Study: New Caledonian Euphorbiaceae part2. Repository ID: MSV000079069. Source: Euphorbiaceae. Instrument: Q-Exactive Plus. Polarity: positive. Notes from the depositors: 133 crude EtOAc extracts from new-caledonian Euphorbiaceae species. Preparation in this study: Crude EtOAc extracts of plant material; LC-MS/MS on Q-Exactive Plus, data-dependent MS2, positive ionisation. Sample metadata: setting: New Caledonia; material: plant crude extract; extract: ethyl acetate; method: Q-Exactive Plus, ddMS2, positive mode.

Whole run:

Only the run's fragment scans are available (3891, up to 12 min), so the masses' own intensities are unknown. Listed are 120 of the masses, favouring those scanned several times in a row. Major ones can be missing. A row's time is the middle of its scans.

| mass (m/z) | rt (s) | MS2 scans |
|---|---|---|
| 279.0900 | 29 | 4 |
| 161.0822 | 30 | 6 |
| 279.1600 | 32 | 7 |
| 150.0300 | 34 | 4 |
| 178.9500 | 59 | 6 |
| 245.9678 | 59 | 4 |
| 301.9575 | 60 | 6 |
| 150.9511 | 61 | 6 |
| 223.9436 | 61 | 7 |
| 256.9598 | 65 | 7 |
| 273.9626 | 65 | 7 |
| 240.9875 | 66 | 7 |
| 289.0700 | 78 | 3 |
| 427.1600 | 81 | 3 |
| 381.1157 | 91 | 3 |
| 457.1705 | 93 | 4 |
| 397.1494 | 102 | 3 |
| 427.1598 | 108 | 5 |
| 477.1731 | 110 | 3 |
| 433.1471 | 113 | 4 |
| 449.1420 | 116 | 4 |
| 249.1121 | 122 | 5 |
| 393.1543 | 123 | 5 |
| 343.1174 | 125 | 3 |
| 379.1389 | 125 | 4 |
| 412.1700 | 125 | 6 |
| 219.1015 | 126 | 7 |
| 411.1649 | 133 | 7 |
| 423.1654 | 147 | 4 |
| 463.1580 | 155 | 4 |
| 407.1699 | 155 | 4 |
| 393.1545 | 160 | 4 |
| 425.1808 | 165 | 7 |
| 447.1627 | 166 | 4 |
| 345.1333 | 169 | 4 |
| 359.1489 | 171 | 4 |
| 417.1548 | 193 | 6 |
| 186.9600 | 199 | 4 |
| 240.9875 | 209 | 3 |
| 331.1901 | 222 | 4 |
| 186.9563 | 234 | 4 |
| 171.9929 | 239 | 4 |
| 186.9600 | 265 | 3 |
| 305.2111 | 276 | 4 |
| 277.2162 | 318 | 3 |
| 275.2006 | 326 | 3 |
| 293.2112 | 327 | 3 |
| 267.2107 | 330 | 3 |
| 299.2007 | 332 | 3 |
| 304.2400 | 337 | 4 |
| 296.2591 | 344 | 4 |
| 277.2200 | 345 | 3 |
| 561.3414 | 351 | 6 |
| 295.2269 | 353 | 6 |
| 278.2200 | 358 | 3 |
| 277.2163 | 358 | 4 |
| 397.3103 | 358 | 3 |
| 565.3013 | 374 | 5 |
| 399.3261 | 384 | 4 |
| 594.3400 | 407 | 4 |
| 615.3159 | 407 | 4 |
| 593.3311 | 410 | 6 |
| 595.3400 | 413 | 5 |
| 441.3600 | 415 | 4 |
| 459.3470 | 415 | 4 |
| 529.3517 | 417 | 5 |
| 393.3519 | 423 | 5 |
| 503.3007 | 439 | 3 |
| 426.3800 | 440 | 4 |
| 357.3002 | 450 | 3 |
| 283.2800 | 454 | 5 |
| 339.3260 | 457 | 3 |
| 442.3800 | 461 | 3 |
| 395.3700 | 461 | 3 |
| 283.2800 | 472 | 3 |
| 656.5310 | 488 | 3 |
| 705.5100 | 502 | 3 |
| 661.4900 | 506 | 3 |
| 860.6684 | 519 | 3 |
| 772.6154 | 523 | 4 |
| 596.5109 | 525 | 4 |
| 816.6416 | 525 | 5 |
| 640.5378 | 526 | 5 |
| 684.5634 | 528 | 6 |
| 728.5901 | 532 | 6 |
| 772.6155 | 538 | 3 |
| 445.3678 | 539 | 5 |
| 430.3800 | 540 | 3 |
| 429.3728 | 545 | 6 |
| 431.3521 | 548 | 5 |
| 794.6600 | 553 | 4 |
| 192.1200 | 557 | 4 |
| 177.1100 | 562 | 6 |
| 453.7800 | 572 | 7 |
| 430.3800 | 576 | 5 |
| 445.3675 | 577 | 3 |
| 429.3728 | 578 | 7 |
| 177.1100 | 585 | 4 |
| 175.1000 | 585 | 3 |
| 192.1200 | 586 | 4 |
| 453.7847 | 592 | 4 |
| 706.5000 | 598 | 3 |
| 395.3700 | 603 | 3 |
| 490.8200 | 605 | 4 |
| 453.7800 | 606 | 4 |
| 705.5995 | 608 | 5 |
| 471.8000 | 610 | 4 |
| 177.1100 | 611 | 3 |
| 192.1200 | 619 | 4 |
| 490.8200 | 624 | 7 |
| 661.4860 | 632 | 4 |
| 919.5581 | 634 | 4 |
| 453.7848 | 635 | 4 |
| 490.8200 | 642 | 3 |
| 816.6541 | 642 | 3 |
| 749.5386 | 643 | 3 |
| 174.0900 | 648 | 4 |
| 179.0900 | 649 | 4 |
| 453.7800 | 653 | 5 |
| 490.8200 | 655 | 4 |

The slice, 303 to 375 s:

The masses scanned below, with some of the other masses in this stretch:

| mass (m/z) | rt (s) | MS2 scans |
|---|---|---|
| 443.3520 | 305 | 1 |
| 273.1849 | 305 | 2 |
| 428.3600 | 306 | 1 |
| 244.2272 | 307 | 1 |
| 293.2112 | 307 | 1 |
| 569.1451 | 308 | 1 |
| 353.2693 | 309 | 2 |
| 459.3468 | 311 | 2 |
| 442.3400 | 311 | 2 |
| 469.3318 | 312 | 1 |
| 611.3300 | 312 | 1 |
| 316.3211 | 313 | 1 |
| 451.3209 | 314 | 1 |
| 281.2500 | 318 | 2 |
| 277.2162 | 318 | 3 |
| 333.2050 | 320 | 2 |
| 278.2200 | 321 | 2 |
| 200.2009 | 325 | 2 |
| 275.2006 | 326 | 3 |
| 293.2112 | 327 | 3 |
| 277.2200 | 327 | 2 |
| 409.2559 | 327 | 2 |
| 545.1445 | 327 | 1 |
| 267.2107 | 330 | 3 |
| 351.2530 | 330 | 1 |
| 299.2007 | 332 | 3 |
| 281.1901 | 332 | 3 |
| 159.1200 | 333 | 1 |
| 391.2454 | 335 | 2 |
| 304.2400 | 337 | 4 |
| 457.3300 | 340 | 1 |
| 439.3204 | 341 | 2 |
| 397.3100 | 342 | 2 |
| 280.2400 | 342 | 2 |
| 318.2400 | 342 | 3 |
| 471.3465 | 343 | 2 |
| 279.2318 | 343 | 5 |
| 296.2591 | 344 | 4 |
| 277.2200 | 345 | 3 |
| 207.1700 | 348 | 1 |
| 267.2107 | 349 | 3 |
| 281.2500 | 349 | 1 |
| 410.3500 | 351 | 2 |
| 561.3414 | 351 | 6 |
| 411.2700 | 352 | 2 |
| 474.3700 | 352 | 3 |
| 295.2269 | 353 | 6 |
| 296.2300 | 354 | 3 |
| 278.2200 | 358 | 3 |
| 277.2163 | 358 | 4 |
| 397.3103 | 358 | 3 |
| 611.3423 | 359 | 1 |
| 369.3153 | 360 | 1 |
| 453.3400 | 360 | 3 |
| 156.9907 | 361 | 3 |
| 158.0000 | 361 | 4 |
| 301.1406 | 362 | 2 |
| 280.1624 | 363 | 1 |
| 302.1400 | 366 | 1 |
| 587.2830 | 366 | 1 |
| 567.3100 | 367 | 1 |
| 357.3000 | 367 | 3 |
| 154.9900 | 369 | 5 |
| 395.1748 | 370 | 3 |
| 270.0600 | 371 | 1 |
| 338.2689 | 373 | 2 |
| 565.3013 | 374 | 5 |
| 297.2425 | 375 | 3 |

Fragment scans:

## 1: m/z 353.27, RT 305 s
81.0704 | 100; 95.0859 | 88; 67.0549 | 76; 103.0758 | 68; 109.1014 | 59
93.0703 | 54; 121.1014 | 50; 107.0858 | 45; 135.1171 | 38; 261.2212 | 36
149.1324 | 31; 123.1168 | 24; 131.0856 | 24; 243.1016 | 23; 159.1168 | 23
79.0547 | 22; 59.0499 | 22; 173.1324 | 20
[M+H]+ of MG 18:3, C21H36O4; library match, given at the level the spectrum supports.
Peak formulas, by exact mass: 261.2212 C18H29O+ loss of C3H8O3 | 173.1324 C13H17+ | 159.1168 C12H15+ | 149.1324 C11H17+ | 135.1171 C10H15+ | 131.0856 C10H11+ | 123.1168 C9H15+ | 121.1014 C9H13+ | 109.1014 C8H13+ | 107.0858 C8H11+ | 95.0859 C7H11+ | 93.0703 C7H9+ | 81.0704 C6H9+ | 79.0547 C6H7+ | 67.0549 C5H7+ | 59.0499 C3H7O+

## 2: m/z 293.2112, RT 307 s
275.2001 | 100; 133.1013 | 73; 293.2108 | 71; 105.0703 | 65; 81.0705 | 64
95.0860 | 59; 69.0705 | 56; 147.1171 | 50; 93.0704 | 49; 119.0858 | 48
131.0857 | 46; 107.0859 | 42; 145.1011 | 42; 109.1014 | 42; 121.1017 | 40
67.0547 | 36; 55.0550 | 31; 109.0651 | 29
Lipid FA 18:2;O3 (C18H32O5, [M+H-2H2O]+), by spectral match.
Peak formulas, by exact mass: 293.2108 precursor | 275.2001 C18H27O2+ loss of H2O | 147.1171 C11H15+ | 145.1011 C11H13+ | 133.1013 C10H13+ | 131.0857 C10H11+ | 121.1017 C9H13+ | 119.0858 C9H11+ | 109.1014 C8H13+ | 109.0651 C7H9O+ | 107.0859 C8H11+ | 105.0703 C8H9+ | 95.0860 C7H11+ | 93.0704 C7H9+ | 81.0705 C6H9+ | 69.0705 C5H9+ | 67.0547 C5H7+ | 55.0550 C4H7+

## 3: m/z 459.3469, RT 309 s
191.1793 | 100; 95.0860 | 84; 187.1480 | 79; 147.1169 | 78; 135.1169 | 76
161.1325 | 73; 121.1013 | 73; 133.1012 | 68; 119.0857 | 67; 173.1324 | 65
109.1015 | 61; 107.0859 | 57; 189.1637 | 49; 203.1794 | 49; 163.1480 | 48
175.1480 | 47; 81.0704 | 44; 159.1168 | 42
[M+H]+, C29H46O4, CC(=O)C1CCC2(C(=O)O)CCC3(C)C(CCC4C5(C)CCC(O)C(C)(C)C5CCC43C)C12, Platanic acid [level 2].
Peak formulas, by exact mass: 203.1794 C15H23+ | 191.1793 C14H23+ | 189.1637 C14H21+ | 187.1480 C14H19+ | 175.1480 C13H19+ | 173.1324 C13H17+ | 163.1480 C12H19+ | 161.1325 C12H17+ | 159.1168 C12H15+ | 147.1169 C11H15+ | 135.1169 C10H15+ | 133.1012 C10H13+ | 121.1013 C9H13+ | 119.0857 C9H11+ | 109.1015 C8H13+ | 107.0859 C8H11+ | 95.0860 C7H11+ | 81.0704 C6H9+

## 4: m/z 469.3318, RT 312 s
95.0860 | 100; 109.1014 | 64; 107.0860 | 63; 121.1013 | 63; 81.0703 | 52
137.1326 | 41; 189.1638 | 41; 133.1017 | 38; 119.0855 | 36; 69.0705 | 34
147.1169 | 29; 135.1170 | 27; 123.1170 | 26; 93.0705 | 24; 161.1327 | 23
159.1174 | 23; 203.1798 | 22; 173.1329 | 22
[M+H]+ of C30H44O4; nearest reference CC1(C(=O)O)CCC2(C)CCC3(C)C(=C2C1)CC(=O)C1C2(C)CCC(=O)C(C)(C)C2CCC13C, or a close isomer.
Peak formulas, by exact mass: 189.1638 C14H21+ | 173.1329 C13H17+ | 161.1327 C12H17+ | 159.1174 C12H15+ | 147.1169 C11H15+ | 135.1170 C10H15+ | 133.1017 C10H13+ | 123.1170 C9H15+ | 121.1013 C9H13+ | 119.0855 C9H11+ | 109.1014 C8H13+ | 107.0860 C8H11+ | 95.0860 C7H11+ | 93.0705 C7H9+ | 81.0703 C6H9+ | 69.0705 C5H9+

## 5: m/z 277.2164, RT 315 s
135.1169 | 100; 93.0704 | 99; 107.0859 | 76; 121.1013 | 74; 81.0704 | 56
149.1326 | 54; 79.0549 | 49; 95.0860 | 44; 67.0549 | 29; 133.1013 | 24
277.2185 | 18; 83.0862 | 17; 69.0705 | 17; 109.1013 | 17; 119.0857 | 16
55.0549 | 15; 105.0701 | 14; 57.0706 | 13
[M+H-H2O]+ of FA 18:3;O, C18H30O3; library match, given at the level the spectrum supports.
Peak formulas, by exact mass: 277.2185 precursor | 149.1326 C11H17+ | 135.1169 C10H15+ | 133.1013 C10H13+ | 121.1013 C9H13+ | 119.0857 C9H11+ | 109.1013 C8H13+ | 107.0859 C8H11+ | 105.0701 C8H9+ | 95.0860 C7H11+ | 93.0704 C7H9+ | 83.0862 C6H11+ | 81.0704 C6H9+ | 79.0549 C6H7+ | 69.0705 C5H9+ | 67.0549 C5H7+ | 57.0706 C4H9+ | 55.0549 C4H7+

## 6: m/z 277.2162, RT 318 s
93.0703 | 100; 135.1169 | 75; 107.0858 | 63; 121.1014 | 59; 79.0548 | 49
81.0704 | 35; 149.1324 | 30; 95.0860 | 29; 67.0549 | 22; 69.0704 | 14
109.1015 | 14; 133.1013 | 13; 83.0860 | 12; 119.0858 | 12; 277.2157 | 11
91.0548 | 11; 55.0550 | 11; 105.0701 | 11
[M+H-H2O]+ of FA 18:3;O, C18H30O3; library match, given at the level the spectrum supports.
Peak formulas, by exact mass: 277.2157 precursor | 149.1324 C11H17+ | 135.1169 C10H15+ | 133.1013 C10H13+ | 121.1014 C9H13+ | 119.0858 C9H11+ | 109.1015 C8H13+ | 107.0858 C8H11+ | 105.0701 C8H9+ | 95.0860 C7H11+ | 93.0703 C7H9+ | 91.0548 C7H7+ | 83.0860 C6H11+ | 81.0704 C6H9+ | 79.0548 C6H7+ | 69.0704 C5H9+ | 67.0549 C5H7+ | 55.0550 C4H7+

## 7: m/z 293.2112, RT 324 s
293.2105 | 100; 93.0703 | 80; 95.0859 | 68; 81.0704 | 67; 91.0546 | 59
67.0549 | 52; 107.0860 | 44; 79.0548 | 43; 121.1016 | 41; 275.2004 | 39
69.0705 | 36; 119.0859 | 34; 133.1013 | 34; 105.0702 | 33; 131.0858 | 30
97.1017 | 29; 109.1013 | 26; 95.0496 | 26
Lipid FA 18:3;O2 (C18H30O4, [M+H-H2O]+), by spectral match.
Peak formulas, by exact mass: 293.2105 precursor | 275.2004 C18H27O2+ loss of H2O | 133.1013 C10H13+ | 131.0858 C10H11+ | 121.1016 C9H13+ | 119.0859 C9H11+ | 109.1013 C8H13+ | 107.0860 C8H11+ | 105.0702 C8H9+ | 97.1017 C7H13+ | 95.0859 C7H11+ | 95.0496 C6H7O+ | 93.0703 C7H9+ | 91.0546 C7H7+ | 81.0704 C6H9+ | 79.0548 C6H7+ | 69.0705 C5H9+ | 67.0549 C5H7+

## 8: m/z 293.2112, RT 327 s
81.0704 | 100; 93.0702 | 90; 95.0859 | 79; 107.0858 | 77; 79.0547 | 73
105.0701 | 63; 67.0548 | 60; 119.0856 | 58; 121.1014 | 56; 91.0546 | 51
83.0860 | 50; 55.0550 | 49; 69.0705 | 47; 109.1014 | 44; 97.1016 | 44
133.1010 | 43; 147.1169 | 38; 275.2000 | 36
FA 18:3;O2, C18H30O4, [M+H-H2O]+ (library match).
Peak formulas, by exact mass: 275.2000 C18H27O2+ loss of H2O | 147.1169 C11H15+ | 133.1010 C10H13+ | 121.1014 C9H13+ | 119.0856 C9H11+ | 109.1014 C8H13+ | 107.0858 C8H11+ | 105.0701 C8H9+ | 97.1016 C7H13+ | 95.0859 C7H11+ | 93.0702 C7H9+ | 91.0546 C7H7+ | 83.0860 C6H11+ | 81.0704 C6H9+ | 79.0547 C6H7+ | 69.0705 C5H9+ | 67.0548 C5H7+ | 55.0550 C4H7+

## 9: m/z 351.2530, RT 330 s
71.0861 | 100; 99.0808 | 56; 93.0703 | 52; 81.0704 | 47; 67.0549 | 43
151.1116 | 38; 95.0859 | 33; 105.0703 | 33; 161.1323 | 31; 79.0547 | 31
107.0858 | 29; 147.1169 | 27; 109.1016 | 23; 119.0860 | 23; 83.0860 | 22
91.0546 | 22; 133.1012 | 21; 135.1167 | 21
Tentative: 10-Gingerol (C21H34O4, [M+H]+), C(CC(=O)CC(O)CCCCCCCCC)c1ccc(O)c(OC)c1, or a close isomer. Chain isomers are possible.
Peak formulas, by exact mass: 147.1169 C11H15+ | 135.1167 C10H15+ | 133.1012 C10H13+ | 119.0860 C9H11+ | 109.1016 C8H13+ | 107.0858 C8H11+ | 105.0703 C8H9+ | 95.0859 C7H11+ | 93.0703 C7H9+ | 91.0546 C7H7+ | 83.0860 C6H11+ | 81.0704 C6H9+ | 79.0547 C6H7+ | 71.0861 C5H11+ | 67.0549 C5H7+

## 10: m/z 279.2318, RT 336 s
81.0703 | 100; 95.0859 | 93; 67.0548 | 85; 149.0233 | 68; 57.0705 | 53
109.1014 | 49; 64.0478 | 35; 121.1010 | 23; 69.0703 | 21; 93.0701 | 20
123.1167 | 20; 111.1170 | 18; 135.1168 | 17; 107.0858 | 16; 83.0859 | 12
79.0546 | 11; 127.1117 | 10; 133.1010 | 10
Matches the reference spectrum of FA 18:2;O: C18H32O3, ion [M+H-H2O]+.
Peak formulas, by exact mass: 135.1168 C10H15+ | 133.1010 C10H13+ | 123.1167 C9H15+ | 121.1010 C9H13+ | 109.1014 C8H13+ | 107.0858 C8H11+ | 95.0859 C7H11+ | 93.0701 C7H9+ | 83.0859 C6H11+ | 81.0703 C6H9+ | 79.0546 C6H7+ | 69.0703 C5H9+ | 67.0548 C5H7+ | 57.0705 C4H9+

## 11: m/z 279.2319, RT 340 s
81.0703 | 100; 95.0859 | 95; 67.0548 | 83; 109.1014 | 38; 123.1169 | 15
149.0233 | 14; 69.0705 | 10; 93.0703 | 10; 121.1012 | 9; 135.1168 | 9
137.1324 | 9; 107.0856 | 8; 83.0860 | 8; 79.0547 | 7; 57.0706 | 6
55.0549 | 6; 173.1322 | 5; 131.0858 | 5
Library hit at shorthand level: FA 18:2;O | C18H32O3 | [M+H-H2O]+.
Peak formulas, by exact mass: 137.1324 C10H17+ | 135.1168 C10H15+ | 131.0858 C10H11+ | 123.1169 C9H15+ | 121.1012 C9H13+ | 109.1014 C8H13+ | 107.0856 C8H11+ | 95.0859 C7H11+ | 93.0703 C7H9+ | 83.0860 C6H11+ | 81.0703 C6H9+ | 79.0547 C6H7+ | 69.0705 C5H9+ | 67.0548 C5H7+ | 57.0706 C4H9+ | 55.0549 C4H7+

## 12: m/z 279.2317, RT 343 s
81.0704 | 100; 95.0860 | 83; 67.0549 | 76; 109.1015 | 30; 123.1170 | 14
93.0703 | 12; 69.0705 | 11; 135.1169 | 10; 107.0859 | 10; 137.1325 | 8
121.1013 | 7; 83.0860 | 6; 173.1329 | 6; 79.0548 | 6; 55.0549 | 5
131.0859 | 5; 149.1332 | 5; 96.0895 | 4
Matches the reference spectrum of FA 18:3: C18H30O2, ion [M+H]+.
Peak formulas, by exact mass: 149.1332 C11H17+ | 137.1325 C10H17+ | 135.1169 C10H15+ | 131.0859 C10H11+ | 123.1170 C9H15+ | 121.1013 C9H13+ | 109.1015 C8H13+ | 107.0859 C8H11+ | 95.0860 C7H11+ | 93.0703 C7H9+ | 83.0860 C6H11+ | 81.0704 C6H9+ | 79.0548 C6H7+ | 69.0705 C5H9+ | 67.0549 C5H7+ | 55.0549 C4H7+

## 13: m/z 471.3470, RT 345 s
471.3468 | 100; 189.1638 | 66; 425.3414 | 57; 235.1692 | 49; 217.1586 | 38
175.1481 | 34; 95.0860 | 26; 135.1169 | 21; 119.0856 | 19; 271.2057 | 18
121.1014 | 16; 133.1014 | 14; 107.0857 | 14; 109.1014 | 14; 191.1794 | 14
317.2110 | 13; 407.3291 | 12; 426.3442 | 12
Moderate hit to enoxolone, CC1(C(=O)O)CCC2(C)CCC3(C)C(=CC(=O)C4C5(C)CCC(O)C(C)(C)C5CCC43C)C2C1; C30H46O4 as [M+H]+. The formula is firmer than the structure. Alternative with the same formula: CC1(C(=O)O)CCC2(C)CCC3(C)C(=C2C1)CC(=O)C1C2(C)CCC(O)C(C)(C)C2CCC13C.
Peak formulas, by exact mass: 471.3468 precursor | 425.3414 C29H45O2+ loss of CH2O2 | 317.2110 C20H29O3+ | 271.2057 C19H27O+ | 235.1692 C15H23O2+ | 217.1586 C15H21O+ | 191.1794 C14H23+ | 189.1638 C14H21+ | 175.1481 C13H19+ | 135.1169 C10H15+ | 133.1014 C10H13+ | 121.1014 C9H13+ | 119.0856 C9H11+ | 109.1014 C8H13+ | 107.0857 C8H11+ | 95.0860 C7H11+

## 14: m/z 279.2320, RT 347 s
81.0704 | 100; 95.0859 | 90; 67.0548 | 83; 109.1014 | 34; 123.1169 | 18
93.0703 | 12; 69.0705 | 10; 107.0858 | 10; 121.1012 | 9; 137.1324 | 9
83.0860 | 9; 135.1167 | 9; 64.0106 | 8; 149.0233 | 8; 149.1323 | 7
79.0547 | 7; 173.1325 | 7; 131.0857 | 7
FA 18:3, C18H30O2, [M+H]+ (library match).
Peak formulas, by exact mass: 149.1323 C11H17+ | 137.1324 C10H17+ | 135.1167 C10H15+ | 131.0857 C10H11+ | 123.1169 C9H15+ | 121.1012 C9H13+ | 109.1014 C8H13+ | 107.0858 C8H11+ | 95.0859 C7H11+ | 93.0703 C7H9+ | 83.0860 C6H11+ | 81.0704 C6H9+ | 79.0547 C6H7+ | 69.0705 C5H9+ | 67.0548 C5H7+

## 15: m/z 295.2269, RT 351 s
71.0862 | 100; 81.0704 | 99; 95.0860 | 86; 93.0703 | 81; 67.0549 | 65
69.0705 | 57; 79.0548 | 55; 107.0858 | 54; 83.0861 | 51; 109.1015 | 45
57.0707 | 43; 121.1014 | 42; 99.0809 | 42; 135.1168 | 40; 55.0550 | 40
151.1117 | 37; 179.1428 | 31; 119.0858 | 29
[M+H]+ of FA 18:3;O, C18H30O3; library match, given at the level the spectrum supports.
Peak formulas, by exact mass: 179.1428 C12H19O+ | 151.1117 C10H15O+ | 135.1168 C10H15+ | 121.1014 C9H13+ | 119.0858 C9H11+ | 109.1015 C8H13+ | 107.0858 C8H11+ | 99.0809 C6H11O+ | 95.0860 C7H11+ | 93.0703 C7H9+ | 83.0861 C6H11+ | 81.0704 C6H9+ | 79.0548 C6H7+ | 71.0862 C5H11+ | 69.0705 C5H9+ | 67.0549 C5H7+ | 57.0707 C4H9+ | 55.0550 C4H7+

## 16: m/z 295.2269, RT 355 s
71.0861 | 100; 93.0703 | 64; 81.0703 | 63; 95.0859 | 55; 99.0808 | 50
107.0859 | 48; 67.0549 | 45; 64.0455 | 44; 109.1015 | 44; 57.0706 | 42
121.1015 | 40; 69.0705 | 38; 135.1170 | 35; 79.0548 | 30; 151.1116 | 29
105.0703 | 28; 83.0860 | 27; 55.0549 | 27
FA 18:3;O, C18H30O3, [M+H]+ (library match).
Peak formulas, by exact mass: 151.1116 C10H15O+ | 135.1170 C10H15+ | 121.1015 C9H13+ | 109.1015 C8H13+ | 107.0859 C8H11+ | 105.0703 C8H9+ | 99.0808 C6H11O+ | 95.0859 C7H11+ | 93.0703 C7H9+ | 83.0860 C6H11+ | 81.0703 C6H9+ | 79.0548 C6H7+ | 71.0861 C5H11+ | 69.0705 C5H9+ | 67.0549 C5H7+ | 57.0706 C4H9+ | 55.0549 C4H7+

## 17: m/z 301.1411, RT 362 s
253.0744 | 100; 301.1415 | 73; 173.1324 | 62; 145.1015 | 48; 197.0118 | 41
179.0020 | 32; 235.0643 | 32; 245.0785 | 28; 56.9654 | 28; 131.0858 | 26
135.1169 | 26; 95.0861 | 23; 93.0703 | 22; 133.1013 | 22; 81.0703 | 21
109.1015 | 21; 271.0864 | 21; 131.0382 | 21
Fragments with one fitting formula: 173.1324 C13H17+, 145.1015 C11H13+, 135.1169 C10H15+, 133.1013 C10H13+, 131.0858 C10H11+, 109.1015 C8H13+, 95.0861 C7H11+, 93.0703 C7H9+, 81.0703 C6H9+.

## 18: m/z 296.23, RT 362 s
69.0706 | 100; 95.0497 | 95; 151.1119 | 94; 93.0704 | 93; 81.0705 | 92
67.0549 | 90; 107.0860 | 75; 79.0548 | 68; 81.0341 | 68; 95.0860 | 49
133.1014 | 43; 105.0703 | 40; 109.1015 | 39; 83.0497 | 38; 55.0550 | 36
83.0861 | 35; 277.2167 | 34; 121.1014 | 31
A weak lead: FA 18:3;O, C18H30O3, [M+H]+. What was isolated is the M+1 isotope of that ion.

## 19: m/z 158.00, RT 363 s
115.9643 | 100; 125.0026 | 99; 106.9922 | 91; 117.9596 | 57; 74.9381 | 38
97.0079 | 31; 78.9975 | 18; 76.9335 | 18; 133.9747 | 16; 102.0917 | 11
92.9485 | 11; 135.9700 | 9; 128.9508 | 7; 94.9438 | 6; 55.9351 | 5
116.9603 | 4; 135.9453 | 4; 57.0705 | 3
Likely inorganic or metal-containing ion. A better scan would help confirm this.

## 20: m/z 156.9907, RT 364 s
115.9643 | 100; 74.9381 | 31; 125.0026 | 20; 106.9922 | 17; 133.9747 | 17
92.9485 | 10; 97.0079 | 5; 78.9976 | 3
Likely inorganic or metal-containing ion. A better scan would help confirm this.

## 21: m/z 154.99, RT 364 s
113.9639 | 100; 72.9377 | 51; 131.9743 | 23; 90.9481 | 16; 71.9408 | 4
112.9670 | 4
Likely inorganic or metal-containing ion.

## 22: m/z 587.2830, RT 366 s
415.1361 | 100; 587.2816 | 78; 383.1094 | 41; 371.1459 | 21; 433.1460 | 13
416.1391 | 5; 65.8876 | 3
No annotation.

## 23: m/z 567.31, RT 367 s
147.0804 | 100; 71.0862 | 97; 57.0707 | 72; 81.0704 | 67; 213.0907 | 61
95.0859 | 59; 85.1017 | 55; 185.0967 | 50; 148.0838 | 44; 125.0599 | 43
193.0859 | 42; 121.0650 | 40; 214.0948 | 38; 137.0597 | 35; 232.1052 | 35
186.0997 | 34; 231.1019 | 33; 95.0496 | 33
Fragments with one fitting formula: 125.0599 C7H9O2+, 121.0650 C8H9O+, 95.0859 C7H11+, 95.0496 C6H7O+, 85.1017 C6H13+, 81.0704 C6H9+, 71.0862 C5H11+.

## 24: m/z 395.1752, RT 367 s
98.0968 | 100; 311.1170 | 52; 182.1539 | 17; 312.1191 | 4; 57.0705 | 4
Fragments with one fitting formula: 98.0968 C6H12N+.

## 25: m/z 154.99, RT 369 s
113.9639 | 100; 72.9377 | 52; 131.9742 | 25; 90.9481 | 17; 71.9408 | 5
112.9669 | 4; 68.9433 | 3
Likely inorganic or metal-containing ion.

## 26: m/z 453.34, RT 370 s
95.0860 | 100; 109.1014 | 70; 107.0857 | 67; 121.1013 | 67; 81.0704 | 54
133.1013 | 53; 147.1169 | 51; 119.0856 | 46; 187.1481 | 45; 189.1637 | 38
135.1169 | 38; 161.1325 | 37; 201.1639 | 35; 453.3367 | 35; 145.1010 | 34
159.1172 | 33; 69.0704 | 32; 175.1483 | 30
Fragments with one fitting formula: 161.1325 C12H17+, 159.1172 C12H15+, 147.1169 C11H15+, 145.1010 C11H13+, 135.1169 C10H15+, 133.1013 C10H13+, 121.1013 C9H13+, 119.0856 C9H11+, 109.1014 C8H13+, 107.0857 C8H11+, 95.0860 C7H11+, 81.0704 C6H9+, 69.0704 C5H9+.

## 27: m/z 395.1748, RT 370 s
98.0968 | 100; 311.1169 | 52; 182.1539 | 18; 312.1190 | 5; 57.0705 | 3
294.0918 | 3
Fragments with one fitting formula: 98.0968 C6H12N+.

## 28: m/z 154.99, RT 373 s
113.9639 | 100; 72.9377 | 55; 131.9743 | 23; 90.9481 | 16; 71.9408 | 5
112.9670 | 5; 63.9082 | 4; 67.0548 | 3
Likely inorganic or metal-containing ion.

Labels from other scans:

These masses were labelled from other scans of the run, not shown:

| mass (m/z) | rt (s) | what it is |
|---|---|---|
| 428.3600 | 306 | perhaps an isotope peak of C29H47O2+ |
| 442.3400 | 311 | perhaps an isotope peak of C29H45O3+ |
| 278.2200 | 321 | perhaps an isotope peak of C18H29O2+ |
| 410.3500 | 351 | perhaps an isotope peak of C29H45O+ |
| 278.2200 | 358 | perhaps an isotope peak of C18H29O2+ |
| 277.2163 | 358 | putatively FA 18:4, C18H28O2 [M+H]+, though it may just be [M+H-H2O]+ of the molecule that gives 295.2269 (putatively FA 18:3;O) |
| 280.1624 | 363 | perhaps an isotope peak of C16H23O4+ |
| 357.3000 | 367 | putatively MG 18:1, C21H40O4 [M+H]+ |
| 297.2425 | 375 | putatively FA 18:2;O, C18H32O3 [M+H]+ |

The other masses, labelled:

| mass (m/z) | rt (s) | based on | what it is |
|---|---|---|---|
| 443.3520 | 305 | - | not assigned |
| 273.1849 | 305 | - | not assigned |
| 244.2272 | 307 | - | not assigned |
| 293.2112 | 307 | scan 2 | putatively FA 18:2;O3, C18H32O5 [M+H-2H2O]+ |
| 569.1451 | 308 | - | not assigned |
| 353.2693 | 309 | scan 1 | putatively MG 18:3, C21H36O4 [M+H]+ |
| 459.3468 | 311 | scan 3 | putatively Platanic acid, C29H46O4 [M+H]+ |
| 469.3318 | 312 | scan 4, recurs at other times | tentatively CC1(C(=O)O)CCC2(C)CCC3(C)C(=C2C1)CC(=O)C1C2(C)CCC(=O)C(C)(C)C2CCC13C or an isomer, C30H44O4 [M+H]+ (perhaps background, or a peak's tail) |
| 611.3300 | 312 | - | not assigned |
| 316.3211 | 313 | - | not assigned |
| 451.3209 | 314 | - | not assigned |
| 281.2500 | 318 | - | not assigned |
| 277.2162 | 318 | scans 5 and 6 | putatively FA 18:3;O, C18H30O3 [M+H-H2O]+ |
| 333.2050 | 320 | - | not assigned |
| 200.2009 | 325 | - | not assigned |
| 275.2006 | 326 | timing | probably [M+H-2H2O]+ of the molecule that gives 293.2112 (putatively FA 18:3;O2) |
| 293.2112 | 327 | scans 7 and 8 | putatively FA 18:3;O2, C18H30O4 [M+H-H2O]+ |
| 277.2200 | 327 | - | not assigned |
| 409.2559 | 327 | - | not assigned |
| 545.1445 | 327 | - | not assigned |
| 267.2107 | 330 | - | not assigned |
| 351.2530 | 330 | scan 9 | tentatively 10-Gingerol or an isomer, C21H34O4 [M+H]+ |
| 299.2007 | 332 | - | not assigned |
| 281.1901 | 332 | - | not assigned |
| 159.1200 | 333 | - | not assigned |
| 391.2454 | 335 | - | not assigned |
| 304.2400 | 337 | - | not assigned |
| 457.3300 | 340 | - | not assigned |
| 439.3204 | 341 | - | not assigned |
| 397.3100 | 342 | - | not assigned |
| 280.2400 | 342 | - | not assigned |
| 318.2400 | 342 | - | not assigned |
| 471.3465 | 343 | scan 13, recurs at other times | tentatively enoxolone or an isomer, C30H46O4 [M+H]+ (perhaps background, or a peak's tail) |
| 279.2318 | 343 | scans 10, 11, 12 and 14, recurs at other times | putatively FA 18:2;O, C18H32O3 [M+H-H2O]+ (perhaps background, or a peak's tail) |
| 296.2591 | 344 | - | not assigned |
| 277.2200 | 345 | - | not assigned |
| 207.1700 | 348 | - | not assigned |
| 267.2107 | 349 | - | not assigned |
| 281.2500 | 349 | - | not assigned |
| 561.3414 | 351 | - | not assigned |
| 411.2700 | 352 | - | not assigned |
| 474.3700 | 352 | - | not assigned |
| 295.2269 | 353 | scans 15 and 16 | putatively FA 18:3;O, C18H30O3 [M+H]+ |
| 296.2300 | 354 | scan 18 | perhaps an isotope peak of C18H31O3+ |
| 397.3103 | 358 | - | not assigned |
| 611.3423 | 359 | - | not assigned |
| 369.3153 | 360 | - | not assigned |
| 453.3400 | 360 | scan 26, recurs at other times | not assigned (perhaps background, or a peak's tail) |
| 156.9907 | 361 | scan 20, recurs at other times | probably an inorganic or metal-containing ion (perhaps background, or a peak's tail) |
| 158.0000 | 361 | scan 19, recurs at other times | probably an inorganic or metal-containing ion (perhaps background, or a peak's tail) |
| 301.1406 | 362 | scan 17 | not assigned |
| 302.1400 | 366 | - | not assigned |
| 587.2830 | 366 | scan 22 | not assigned |
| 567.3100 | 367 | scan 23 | not assigned |
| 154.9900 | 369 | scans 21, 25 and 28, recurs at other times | probably an inorganic or metal-containing ion (perhaps background, or a peak's tail) |
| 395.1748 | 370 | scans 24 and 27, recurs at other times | not assigned (perhaps background, or a peak's tail) |
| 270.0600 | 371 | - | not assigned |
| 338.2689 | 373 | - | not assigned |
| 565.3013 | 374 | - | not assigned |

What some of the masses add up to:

- At 327 s, 2 masses probably come from one molecule, putatively FA 18:3;O2 (C18H30O4): 293.2112 [M+H-H2O]+ and 275.2006 [M+H-2H2O]+.